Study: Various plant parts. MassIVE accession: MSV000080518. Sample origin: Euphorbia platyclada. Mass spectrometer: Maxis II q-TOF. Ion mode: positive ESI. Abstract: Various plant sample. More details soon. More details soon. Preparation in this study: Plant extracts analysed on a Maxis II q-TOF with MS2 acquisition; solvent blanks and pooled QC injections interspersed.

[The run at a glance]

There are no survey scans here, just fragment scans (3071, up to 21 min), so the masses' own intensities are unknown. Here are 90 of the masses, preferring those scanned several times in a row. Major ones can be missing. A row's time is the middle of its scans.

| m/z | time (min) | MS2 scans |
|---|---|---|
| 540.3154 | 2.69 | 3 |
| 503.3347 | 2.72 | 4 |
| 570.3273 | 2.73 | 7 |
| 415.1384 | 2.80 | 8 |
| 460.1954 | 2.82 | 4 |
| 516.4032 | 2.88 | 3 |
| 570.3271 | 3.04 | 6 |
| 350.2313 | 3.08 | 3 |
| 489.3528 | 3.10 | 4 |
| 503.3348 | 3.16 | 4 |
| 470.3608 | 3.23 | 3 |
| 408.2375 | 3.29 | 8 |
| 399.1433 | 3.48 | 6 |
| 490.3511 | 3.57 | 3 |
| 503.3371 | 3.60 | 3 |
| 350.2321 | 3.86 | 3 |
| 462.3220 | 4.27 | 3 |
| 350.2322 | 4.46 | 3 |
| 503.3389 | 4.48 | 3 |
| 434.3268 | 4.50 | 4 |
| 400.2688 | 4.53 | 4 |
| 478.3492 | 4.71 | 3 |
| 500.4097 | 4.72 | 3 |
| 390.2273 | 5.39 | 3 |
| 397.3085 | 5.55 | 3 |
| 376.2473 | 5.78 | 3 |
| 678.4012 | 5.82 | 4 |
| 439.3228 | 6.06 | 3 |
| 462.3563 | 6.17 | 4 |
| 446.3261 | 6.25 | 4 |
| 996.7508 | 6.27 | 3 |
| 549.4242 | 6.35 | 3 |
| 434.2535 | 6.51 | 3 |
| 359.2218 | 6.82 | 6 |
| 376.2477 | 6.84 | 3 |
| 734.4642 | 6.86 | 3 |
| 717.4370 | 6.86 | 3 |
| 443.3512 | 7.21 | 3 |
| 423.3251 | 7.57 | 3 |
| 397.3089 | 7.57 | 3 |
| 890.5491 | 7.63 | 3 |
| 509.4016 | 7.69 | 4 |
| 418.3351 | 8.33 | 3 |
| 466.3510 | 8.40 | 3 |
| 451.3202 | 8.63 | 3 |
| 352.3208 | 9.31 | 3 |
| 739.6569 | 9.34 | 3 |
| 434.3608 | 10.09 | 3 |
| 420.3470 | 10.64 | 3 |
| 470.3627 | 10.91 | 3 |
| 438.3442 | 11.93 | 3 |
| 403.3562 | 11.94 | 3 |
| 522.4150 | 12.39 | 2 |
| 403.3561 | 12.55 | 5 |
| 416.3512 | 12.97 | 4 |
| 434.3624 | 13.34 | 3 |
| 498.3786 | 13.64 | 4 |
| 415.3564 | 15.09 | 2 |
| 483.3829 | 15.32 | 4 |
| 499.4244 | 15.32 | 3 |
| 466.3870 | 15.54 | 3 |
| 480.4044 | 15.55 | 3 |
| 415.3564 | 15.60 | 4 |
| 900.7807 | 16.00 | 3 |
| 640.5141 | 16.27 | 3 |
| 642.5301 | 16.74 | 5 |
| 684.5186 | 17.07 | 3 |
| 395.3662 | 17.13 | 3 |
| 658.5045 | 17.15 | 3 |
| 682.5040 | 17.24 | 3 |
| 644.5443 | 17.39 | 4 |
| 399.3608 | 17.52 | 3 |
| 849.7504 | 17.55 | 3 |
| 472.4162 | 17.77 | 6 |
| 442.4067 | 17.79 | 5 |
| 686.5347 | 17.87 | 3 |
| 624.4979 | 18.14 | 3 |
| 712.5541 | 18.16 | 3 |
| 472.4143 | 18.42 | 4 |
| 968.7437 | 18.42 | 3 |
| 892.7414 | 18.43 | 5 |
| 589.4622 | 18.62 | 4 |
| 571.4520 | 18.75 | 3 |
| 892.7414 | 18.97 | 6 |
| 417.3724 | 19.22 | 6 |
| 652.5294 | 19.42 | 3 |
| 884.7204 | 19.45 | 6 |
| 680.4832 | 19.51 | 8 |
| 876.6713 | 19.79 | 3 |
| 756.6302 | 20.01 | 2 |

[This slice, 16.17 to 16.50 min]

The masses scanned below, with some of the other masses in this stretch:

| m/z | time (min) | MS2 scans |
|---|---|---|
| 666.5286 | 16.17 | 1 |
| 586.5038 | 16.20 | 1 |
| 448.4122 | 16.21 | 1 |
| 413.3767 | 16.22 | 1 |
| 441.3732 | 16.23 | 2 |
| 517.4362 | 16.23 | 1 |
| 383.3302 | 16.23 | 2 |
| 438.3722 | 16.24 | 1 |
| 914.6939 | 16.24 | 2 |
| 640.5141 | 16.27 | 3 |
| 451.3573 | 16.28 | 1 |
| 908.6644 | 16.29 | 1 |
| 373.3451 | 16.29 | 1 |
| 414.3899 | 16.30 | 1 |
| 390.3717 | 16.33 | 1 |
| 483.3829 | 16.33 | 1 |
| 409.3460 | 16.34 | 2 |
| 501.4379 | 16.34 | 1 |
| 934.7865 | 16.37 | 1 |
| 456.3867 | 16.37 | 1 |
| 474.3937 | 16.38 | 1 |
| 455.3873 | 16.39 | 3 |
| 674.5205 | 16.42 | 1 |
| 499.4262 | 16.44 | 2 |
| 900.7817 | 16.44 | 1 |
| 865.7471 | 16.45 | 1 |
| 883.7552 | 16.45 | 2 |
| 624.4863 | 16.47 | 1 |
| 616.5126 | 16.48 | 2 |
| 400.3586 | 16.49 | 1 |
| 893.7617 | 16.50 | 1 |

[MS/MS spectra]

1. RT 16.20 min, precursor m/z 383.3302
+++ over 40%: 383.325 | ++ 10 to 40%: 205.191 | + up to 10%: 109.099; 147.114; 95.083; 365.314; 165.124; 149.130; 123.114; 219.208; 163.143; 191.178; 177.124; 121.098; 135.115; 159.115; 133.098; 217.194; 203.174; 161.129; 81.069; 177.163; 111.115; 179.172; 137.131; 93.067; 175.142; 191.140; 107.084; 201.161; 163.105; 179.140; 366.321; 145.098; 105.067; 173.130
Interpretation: C27H43O+; most likely C27H42O as [M+H]+. No structure assigned.

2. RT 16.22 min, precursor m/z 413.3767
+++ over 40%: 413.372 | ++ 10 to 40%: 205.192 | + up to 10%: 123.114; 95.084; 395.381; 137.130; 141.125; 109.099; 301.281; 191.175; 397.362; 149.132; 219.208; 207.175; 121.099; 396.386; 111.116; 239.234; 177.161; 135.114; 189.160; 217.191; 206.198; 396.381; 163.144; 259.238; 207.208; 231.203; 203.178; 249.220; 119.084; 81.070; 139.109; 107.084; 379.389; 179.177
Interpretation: Fragment formulas: 239.234 C16H31O+, 219.208 C16H27+, 207.175 C14H23O+, 141.125 C9H17O+, 111.116 C8H15+, 95.084 C7H11+. Tentative composition C29H49O+.

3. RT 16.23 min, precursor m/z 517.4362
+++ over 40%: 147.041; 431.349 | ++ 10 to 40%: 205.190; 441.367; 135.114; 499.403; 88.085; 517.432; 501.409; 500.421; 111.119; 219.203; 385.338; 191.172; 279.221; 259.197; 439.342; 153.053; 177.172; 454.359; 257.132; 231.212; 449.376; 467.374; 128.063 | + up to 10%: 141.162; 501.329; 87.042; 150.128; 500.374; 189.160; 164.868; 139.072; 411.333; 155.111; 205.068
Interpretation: Neutral losses: C5H8 to 449.376. Small ions: 150.128 C10H16N+, 141.162 C10H21+, 88.085 C3H10N3+.

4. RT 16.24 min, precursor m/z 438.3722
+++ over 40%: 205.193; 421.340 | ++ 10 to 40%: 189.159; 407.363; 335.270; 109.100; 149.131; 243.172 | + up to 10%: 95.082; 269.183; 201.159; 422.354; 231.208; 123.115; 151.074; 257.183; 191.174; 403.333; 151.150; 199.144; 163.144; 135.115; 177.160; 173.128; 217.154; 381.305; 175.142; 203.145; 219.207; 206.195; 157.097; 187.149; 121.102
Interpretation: Tentative composition C30H48NO+. This scan alone may not settle the call.

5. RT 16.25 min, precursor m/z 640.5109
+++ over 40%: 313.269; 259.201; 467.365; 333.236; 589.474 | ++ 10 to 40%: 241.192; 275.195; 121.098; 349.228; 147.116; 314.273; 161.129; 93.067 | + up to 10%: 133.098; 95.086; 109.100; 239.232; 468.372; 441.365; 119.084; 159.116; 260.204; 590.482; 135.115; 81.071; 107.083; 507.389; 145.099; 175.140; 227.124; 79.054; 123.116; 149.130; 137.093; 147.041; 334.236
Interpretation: Small ions: 95.086 C7H11+, 81.071 C6H9+.

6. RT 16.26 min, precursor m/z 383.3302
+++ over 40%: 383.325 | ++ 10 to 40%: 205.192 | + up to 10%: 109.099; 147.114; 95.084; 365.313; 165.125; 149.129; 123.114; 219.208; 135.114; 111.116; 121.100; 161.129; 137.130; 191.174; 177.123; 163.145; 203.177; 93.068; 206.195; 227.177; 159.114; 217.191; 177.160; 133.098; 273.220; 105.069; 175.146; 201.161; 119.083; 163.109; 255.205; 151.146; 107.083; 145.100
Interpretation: C27H43O+; most likely C27H42O as [M+H]+. No structure assigned.

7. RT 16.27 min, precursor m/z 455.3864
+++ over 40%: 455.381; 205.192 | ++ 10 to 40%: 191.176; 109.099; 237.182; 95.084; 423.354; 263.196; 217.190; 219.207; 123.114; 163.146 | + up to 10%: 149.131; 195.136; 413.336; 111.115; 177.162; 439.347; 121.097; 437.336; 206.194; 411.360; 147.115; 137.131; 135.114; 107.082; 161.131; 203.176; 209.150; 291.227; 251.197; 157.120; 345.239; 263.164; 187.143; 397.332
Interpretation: Small ions: 111.115 C8H15+. Tentative formulas, best first: C26H51N2O4+ 0.16.

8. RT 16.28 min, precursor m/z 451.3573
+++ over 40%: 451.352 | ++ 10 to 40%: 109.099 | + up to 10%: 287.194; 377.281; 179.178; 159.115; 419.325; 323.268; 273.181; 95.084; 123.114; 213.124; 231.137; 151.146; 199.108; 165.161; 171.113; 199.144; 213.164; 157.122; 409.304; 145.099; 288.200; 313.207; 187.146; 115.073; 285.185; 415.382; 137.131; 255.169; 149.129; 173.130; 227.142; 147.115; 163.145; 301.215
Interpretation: Neutral losses: HCl to 415.382.

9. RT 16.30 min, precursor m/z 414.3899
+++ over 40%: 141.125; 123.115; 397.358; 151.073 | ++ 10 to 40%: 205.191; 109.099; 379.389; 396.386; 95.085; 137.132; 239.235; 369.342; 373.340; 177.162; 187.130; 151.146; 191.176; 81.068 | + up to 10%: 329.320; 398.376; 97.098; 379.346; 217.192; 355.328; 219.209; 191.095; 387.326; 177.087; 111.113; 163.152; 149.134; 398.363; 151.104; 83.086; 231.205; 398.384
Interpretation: Small ions: 83.086 C6H11+.

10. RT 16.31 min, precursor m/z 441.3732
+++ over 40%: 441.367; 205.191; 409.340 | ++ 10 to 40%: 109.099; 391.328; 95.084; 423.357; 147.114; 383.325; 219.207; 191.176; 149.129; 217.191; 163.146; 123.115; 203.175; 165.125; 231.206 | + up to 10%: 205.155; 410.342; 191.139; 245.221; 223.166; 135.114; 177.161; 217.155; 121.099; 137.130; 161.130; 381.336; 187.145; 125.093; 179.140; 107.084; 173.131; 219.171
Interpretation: The ion is C30H49O2+. This scan alone may not settle the call. Much of the strong signal is not assigned to this ion.

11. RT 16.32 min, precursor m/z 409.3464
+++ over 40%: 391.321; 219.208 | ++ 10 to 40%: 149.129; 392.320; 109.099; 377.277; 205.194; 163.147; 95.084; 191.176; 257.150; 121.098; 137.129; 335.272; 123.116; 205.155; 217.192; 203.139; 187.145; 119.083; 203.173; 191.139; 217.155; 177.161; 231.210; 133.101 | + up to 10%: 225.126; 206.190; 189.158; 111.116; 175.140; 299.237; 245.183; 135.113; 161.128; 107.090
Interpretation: Neutral losses: NH3 to 392.320. Small ions: 111.116 C8H15+.

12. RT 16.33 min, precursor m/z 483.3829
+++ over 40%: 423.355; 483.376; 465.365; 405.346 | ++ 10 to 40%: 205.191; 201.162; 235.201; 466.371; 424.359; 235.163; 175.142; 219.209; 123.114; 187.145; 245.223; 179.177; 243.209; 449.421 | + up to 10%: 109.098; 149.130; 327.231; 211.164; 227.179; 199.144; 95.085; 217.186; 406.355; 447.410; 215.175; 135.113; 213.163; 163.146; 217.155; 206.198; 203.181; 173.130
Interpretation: The ion is C32H51O3+. Much of the strong signal is not assigned to this ion.

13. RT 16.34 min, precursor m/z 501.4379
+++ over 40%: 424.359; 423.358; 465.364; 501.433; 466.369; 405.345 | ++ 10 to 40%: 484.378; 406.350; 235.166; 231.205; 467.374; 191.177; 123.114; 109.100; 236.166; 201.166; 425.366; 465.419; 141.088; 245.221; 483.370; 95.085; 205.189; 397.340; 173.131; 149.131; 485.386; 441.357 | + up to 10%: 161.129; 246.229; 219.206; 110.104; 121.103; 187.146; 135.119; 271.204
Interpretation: Neutral losses: 2 H2O to 465.419.

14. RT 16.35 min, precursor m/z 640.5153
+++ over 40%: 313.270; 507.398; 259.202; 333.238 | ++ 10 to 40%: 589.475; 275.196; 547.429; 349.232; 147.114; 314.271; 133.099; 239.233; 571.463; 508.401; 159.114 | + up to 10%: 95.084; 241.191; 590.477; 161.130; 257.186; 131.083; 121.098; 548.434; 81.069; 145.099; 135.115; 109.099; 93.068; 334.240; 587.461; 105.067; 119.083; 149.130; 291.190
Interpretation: Tentative composition C37H70NO7+. This ion alone may not settle the call.

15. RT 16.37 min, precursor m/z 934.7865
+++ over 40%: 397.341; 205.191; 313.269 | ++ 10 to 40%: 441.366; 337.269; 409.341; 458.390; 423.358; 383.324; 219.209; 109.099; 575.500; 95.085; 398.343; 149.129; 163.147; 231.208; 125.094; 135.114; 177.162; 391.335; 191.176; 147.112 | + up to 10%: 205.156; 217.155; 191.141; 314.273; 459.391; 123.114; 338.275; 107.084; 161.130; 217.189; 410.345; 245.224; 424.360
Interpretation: Tentative composition C60H104NO6+. Much of the strong signal is not assigned to this ion.

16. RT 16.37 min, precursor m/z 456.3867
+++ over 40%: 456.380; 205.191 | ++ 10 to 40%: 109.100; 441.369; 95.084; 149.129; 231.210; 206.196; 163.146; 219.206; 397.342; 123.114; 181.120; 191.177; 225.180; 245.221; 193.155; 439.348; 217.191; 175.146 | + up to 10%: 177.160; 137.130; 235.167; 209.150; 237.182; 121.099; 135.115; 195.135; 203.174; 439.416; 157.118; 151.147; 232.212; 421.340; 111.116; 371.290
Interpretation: Tentative composition C30H50NO2+. This ion alone may not settle the call.

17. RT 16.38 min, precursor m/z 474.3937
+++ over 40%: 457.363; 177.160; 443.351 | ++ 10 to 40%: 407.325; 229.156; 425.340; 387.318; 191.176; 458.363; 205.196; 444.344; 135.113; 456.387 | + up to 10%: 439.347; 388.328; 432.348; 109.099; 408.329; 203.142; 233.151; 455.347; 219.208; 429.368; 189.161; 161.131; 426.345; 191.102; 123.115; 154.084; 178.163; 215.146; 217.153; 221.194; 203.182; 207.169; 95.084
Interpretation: Neutral losses: NH3 to 457.363, CH5N to 443.351. Assigned product ions: 457.363 C30H49O3+, 443.351 C29H47O3+. Tentative composition C30H52NO3+.
Candidates for C30H48O3 [M+NH4]+, with the chance of each:
0.13 Betulinic Acid, C=C(C)C1CCC2(C(=O)O)CCC3(C)C(CCC4C5(C)CCC(O)C(C)(C)C5CCC43C)C12
0.08 Oleanolic acid, CC1(C)CCC2(C(=O)O)CCC3(C)C(=CCC4C5(C)CCC(O)C(C)(C)C5CCC43C)C2C1
0.07 Ursolic acid, CC1CCC2(C(=O)O)CCC3(C)C(=CCC4C5(C)CCC(O)C(C)(C)C5CCC43C)C2C1C
0.72 none of these

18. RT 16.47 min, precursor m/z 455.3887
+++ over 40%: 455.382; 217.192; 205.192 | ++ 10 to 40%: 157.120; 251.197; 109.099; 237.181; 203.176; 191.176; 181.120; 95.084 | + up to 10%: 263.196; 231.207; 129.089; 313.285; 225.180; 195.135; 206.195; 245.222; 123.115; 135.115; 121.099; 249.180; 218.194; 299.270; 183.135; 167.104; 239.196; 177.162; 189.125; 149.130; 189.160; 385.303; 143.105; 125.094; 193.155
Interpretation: Tentative composition C31H51O2+. This scan alone may not settle the call. Much of the strong signal is not assigned to this ion.

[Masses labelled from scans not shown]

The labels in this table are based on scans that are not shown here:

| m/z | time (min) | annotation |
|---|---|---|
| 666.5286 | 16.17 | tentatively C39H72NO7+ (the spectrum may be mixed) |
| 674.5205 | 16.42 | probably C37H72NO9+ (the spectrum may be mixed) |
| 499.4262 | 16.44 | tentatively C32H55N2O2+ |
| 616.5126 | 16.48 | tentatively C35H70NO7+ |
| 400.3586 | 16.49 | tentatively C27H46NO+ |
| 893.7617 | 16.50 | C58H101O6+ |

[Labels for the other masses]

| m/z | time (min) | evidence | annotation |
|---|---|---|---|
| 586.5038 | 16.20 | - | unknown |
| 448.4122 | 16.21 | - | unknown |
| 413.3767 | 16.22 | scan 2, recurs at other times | tentatively C29H49O+ (perhaps background, or a peak's tail) |
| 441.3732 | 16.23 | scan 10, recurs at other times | probably C30H49O2+ (the spectrum may be mixed) (perhaps background, or a peak's tail) |
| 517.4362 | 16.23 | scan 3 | unknown |
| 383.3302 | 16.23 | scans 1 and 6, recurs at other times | probably C27H42O [M+H]+ (perhaps background, or a peak's tail) |
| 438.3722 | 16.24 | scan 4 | tentatively C30H48NO+ |
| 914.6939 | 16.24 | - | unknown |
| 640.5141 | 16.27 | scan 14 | tentatively C37H70NO7+ |
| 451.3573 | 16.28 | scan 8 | unknown |
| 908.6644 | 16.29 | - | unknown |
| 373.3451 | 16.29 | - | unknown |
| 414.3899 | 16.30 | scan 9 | unknown |
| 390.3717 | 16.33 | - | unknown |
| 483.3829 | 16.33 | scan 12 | probably C32H51O3+ (the spectrum may be mixed) |
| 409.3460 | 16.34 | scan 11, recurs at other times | unknown (perhaps background, or a peak's tail) |
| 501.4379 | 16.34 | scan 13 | unknown |
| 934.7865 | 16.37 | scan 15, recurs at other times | tentatively C60H104NO6+ (the spectrum may be mixed) (perhaps background, or a peak's tail) |
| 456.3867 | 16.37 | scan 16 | tentatively C30H50NO2+ |
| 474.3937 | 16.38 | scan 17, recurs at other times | tentatively C30H52NO3+ (perhaps background, or a peak's tail) |
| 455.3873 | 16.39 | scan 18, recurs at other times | tentatively C31H51O2+ (the spectrum may be mixed) (perhaps background, or a peak's tail) |
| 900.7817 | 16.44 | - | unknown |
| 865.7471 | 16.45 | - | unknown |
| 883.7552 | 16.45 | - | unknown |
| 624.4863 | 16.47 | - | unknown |